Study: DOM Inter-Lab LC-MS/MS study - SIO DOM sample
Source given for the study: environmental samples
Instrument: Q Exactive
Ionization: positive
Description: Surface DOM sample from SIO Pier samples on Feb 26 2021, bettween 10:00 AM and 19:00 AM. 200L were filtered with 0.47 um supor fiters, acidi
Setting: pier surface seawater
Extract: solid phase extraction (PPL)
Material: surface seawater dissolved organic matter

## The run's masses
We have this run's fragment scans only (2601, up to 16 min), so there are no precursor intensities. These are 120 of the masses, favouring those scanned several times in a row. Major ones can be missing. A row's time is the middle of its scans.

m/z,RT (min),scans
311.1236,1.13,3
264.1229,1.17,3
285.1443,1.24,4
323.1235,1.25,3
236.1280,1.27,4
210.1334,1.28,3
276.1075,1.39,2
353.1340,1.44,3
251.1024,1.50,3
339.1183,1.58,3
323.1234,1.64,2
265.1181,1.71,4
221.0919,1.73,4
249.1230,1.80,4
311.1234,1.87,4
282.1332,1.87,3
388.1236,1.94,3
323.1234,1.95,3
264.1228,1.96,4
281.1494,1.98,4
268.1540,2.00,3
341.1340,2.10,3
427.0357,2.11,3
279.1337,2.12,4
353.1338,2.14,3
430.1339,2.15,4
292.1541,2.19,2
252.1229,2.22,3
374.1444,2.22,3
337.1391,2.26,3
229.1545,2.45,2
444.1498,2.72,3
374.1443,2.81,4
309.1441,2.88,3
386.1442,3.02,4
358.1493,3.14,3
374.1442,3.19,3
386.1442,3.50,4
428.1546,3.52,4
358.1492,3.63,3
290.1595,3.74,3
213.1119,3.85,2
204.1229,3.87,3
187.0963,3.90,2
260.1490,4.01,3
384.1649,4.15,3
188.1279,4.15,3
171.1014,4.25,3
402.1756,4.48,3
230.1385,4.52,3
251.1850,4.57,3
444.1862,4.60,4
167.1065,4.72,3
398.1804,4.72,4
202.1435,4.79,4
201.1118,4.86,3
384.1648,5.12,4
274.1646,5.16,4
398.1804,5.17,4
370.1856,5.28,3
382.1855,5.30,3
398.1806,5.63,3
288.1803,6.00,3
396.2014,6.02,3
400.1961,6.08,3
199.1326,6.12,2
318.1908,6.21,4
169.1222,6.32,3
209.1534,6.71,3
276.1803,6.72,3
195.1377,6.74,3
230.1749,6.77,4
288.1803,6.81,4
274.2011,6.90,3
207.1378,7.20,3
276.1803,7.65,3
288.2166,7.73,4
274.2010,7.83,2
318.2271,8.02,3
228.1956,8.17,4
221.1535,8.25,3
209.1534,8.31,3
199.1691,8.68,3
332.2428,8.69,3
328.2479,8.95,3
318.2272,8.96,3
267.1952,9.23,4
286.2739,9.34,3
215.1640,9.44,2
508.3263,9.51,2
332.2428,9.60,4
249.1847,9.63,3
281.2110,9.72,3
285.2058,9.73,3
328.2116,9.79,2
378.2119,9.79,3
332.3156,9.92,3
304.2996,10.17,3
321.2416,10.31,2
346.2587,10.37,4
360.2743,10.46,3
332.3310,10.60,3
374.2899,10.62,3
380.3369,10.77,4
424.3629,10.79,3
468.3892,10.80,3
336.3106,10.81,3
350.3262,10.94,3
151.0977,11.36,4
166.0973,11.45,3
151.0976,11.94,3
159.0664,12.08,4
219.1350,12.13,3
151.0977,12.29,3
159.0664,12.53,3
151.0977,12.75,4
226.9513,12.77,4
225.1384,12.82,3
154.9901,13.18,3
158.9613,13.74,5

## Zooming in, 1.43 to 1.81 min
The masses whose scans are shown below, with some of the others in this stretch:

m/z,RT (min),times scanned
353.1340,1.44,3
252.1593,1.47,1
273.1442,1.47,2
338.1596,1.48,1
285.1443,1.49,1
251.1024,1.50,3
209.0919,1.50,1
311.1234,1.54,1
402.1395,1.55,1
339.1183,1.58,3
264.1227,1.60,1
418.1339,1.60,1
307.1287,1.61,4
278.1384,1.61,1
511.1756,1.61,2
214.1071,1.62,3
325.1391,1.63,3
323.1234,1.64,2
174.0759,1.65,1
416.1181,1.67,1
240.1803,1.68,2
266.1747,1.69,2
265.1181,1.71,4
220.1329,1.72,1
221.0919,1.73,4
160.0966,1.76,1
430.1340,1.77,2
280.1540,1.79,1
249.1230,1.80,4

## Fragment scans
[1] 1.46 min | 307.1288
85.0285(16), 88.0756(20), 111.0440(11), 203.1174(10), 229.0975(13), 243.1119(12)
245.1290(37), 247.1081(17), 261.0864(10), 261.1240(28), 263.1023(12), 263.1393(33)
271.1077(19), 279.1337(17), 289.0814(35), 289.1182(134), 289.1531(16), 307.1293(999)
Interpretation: The ion is C15H19N2O5+.

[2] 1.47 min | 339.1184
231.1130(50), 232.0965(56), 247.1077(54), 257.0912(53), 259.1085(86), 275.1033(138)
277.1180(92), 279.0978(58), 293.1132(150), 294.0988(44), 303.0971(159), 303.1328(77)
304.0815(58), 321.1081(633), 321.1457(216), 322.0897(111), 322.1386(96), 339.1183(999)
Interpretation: Precursor loses H2O to 321.1081, 2 H2O to 303.0971, CH2O2 to 293.1132, CH2O2 + H2O to 275.1033. Ion C15H19N2O7+, likely [M+H]+ of C15H18N2O7; structure open.

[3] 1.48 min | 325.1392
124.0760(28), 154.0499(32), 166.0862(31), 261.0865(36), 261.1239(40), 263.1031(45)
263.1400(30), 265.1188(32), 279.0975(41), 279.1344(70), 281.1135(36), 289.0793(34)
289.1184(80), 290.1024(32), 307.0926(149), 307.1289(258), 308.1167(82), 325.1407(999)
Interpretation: The ion is C15H21N2O6+. Another ion of the same compound would help confirm this.

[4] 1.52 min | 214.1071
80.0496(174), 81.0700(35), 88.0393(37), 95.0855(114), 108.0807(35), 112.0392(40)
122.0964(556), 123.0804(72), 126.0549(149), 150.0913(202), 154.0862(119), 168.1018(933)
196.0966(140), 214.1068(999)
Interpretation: [M+H]+ of kainic acid (C10H15NO4); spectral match. C=C(C)C1CNC(C(=O)O)C1CC(=O)O. (Organic acids and derivatives > Carboxylic acids and derivatives)

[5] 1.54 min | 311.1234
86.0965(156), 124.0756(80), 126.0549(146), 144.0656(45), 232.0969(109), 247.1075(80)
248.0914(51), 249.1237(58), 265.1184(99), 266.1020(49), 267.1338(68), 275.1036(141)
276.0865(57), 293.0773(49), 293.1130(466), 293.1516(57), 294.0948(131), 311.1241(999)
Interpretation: Ion C14H19N2O6+, likely [M+H]+ of C14H18N2O6; structure open.

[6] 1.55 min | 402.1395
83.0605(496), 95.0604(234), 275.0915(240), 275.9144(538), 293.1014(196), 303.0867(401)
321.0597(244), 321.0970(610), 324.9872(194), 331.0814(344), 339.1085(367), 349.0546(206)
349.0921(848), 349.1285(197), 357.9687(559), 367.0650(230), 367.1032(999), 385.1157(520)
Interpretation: Ion C17H24NO10+, likely [M+NH4]+ of C17H20O10; structure open.

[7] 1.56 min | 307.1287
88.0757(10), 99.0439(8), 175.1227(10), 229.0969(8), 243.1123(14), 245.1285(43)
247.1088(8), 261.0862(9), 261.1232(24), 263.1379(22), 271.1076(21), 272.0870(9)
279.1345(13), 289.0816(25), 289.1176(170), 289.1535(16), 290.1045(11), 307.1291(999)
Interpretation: The ion is C15H19N2O5+.

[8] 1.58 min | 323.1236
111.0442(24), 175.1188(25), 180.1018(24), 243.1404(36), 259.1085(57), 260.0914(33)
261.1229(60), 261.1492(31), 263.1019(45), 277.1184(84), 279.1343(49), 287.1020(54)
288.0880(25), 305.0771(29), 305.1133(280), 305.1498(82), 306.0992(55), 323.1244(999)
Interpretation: The ion is C15H19N2O6+.

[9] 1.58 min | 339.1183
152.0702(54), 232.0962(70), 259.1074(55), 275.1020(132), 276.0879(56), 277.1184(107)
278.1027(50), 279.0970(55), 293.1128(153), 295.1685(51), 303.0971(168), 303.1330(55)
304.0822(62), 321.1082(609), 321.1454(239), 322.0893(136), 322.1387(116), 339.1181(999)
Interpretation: Precursor loses H2O to 321.1082, 2 H2O to 303.0971, CH2O2 to 293.1128, CH2O2 + H2O to 275.1020. Ion C15H19N2O7+, likely [M+H]+ of C15H18N2O7; structure open.

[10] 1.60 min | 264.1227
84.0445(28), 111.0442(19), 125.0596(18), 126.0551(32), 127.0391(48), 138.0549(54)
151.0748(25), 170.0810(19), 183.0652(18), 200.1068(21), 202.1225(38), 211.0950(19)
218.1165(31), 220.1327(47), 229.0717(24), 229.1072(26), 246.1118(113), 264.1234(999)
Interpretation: The ion is C14H18NO4+.

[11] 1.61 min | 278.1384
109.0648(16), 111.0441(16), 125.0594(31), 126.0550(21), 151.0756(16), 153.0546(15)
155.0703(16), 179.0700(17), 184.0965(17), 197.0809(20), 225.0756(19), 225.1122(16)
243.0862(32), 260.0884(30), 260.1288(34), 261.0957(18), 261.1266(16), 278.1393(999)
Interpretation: The ion is C15H20NO4+.

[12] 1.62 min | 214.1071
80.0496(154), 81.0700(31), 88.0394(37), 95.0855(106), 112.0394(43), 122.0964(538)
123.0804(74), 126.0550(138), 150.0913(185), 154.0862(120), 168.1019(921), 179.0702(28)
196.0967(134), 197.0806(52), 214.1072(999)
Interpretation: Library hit: kainic acid; C10H15NO4; [M+H]+; C(=C)(C)C1CNC(C(=O)O)C1CC(=O)O. Class: Organic acids and derivatives > Carboxylic acids and derivatives.

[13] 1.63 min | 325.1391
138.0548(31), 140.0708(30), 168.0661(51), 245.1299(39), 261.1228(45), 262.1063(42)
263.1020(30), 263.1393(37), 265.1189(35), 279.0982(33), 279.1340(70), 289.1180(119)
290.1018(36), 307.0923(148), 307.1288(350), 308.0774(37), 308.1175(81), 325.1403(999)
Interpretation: The ion is C15H21N2O6+.

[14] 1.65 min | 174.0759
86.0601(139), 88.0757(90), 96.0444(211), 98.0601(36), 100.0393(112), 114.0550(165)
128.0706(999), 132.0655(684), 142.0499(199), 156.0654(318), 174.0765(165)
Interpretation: Ion C7H12NO4+, likely [M+H]+ of C7H11NO4; structure open. Likely class: Carboxylic acids and derivatives.

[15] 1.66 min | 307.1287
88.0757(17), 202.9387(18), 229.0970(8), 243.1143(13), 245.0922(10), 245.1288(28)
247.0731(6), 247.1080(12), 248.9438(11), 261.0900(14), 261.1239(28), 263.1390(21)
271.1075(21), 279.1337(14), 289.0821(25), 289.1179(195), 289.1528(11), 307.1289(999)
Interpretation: The ion is C15H19N2O5+.

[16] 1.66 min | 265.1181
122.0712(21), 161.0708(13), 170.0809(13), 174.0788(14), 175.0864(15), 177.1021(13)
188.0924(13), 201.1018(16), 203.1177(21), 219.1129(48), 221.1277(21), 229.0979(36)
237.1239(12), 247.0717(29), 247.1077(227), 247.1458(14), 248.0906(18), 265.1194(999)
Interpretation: The ion is C13H17N2O4+.

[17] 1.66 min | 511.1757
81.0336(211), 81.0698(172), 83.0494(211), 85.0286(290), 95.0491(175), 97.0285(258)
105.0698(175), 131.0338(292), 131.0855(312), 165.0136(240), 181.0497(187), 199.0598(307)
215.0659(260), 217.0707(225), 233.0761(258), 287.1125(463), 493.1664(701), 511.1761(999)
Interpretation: Precursor loses H2O to 493.1664. Low-mass fragments fit 131.0855 C10H11+, 131.0338 C5H7O4+, 97.0285 C5H5O2+, 85.0286 C4H5O2+, 81.0336 C5H5O+. Formula candidates: C19H31N2O14+ 0.67; C21H36O10PS+ 0.10.

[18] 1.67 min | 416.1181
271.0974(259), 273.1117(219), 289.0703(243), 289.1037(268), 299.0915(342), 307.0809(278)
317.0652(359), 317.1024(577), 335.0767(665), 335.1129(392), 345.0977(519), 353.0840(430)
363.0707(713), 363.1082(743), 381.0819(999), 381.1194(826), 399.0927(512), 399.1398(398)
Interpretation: Ion C17H22NO11+, likely [M+NH4]+ of C17H18O11; structure open.

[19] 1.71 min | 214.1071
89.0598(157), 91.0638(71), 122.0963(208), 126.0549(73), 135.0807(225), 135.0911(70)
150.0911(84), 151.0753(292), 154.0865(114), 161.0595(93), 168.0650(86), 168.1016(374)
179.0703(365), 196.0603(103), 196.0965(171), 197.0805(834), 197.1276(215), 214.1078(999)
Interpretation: The ion is C10H16NO4+.

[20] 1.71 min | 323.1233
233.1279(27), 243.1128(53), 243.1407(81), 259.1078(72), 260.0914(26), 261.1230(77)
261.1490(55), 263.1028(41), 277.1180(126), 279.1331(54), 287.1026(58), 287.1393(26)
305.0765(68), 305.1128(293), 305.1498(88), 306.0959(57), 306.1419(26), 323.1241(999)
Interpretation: The ion is C15H19N2O6+.

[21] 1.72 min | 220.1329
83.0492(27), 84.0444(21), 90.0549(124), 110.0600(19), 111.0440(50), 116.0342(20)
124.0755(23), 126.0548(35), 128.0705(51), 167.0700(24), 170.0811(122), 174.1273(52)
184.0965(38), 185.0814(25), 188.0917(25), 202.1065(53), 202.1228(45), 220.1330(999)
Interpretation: Precursor loses H2O to 202.1228, CH2O2 to 174.1273. Ion C13H18NO2+, likely [M+H]+ of C13H17NO2; structure open.

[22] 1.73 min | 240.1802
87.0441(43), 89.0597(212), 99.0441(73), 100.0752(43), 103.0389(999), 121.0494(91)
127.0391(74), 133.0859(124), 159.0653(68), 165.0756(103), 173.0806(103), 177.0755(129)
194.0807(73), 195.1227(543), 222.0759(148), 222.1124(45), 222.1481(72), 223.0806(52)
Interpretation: Precursor loses C2H7N to 195.1227. Ion C10H26NO5+, likely [M+NH4]+ of C10H22O5; structure open.

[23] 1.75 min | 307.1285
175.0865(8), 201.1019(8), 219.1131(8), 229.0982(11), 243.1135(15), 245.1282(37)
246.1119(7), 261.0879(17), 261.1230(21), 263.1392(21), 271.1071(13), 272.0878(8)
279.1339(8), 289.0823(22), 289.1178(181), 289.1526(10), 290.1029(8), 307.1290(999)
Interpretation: The ion is C15H19N2O5+.

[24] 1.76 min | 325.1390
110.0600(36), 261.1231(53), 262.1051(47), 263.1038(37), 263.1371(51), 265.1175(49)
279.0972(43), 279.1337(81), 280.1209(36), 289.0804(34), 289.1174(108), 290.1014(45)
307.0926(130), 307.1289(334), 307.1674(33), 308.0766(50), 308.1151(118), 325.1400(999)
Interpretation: Precursor loses H2O to 307.1289, 2 H2O to 289.1174, CH2O2 to 279.1337, CH2O2 + H2O to 261.1231. Ion C15H21N2O6+, likely [M+H]+ of C15H20N2O6; structure open.

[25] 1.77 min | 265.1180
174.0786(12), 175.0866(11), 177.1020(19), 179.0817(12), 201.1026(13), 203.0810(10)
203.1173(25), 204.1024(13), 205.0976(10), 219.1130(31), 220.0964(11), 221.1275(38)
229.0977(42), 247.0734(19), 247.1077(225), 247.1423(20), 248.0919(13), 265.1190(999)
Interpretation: The ion is C13H17N2O4+.

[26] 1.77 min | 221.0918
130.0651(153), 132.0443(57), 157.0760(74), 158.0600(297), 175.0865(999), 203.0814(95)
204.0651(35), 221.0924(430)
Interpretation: Precursor loses CH2O2 to 175.0865. Tentatively Oxindolylalanine, NC(CC1C(=O)Nc2ccccc21)C(=O)O (C11H12N2O3, [M+H]+). Likely class: Indoles and derivatives.
Chance of each structure for C11H12N2O3 [M+H]+: Oxindolylalanine, NC(CC1C(=O)Nc2ccccc21)C(=O)O (0.64); O=C(O)C1CC2c3ccccc3NOC2N1 (0.04); 2-(3-amino-2-oxo-3,4-dihydro-1H-quinolin-4-yl)acetic acid, NC1C(=O)Nc2ccccc2C1CC(=O)O (0.04); O=C(O)C1CC2(O)c3ccccc3NC2N1 (0.03); other (0.25)

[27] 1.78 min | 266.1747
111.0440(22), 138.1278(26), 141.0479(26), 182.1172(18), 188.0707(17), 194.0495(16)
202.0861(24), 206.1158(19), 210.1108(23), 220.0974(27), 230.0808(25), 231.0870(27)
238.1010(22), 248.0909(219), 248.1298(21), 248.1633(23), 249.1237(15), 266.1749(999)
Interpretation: Precursor loses H2O to 248.1633. Low-mass fragments fit 138.1278 C9H16N+, 111.0440 C6H7O2+.

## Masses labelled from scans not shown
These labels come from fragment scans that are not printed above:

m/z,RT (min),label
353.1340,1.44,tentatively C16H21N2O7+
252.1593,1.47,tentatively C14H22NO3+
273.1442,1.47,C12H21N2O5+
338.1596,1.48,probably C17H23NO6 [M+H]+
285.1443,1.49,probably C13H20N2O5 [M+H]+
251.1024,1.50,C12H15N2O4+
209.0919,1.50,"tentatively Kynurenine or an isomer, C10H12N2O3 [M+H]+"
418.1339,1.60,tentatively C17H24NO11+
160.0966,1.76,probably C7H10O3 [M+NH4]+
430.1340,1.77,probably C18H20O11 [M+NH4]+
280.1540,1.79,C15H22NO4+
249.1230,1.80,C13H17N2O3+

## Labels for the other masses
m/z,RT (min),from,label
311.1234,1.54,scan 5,probably C14H18N2O6 [M+H]+
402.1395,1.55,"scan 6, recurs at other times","probably C17H20O10 [M+NH4]+ (perhaps background, or a peak's tail)"
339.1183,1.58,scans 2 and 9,probably C15H18N2O7 [M+H]+
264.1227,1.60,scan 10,C14H18NO4+
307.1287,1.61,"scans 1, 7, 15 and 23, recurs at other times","C15H19N2O5+ (perhaps background, or a peak's tail)"
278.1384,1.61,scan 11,C15H20NO4+
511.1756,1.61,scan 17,not assigned
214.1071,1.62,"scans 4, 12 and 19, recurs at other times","putatively kainic acid, C10H15NO4 [M+H]+ (perhaps background, or a peak's tail)"
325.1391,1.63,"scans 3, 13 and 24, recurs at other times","probably C15H20N2O6 [M+H]+ (perhaps background, or a peak's tail)"
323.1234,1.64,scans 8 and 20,C15H19N2O6+
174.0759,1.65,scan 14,probably C7H11NO4 [M+H]+
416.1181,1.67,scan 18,probably C17H18O11 [M+NH4]+
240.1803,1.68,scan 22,probably C10H22O5 [M+NH4]+
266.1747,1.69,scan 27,not assigned
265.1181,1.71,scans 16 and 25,C13H17N2O4+
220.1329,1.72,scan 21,probably C13H17NO2 [M+H]+
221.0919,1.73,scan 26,"tentatively Oxindolylalanine, C11H12N2O3 [M+H]+"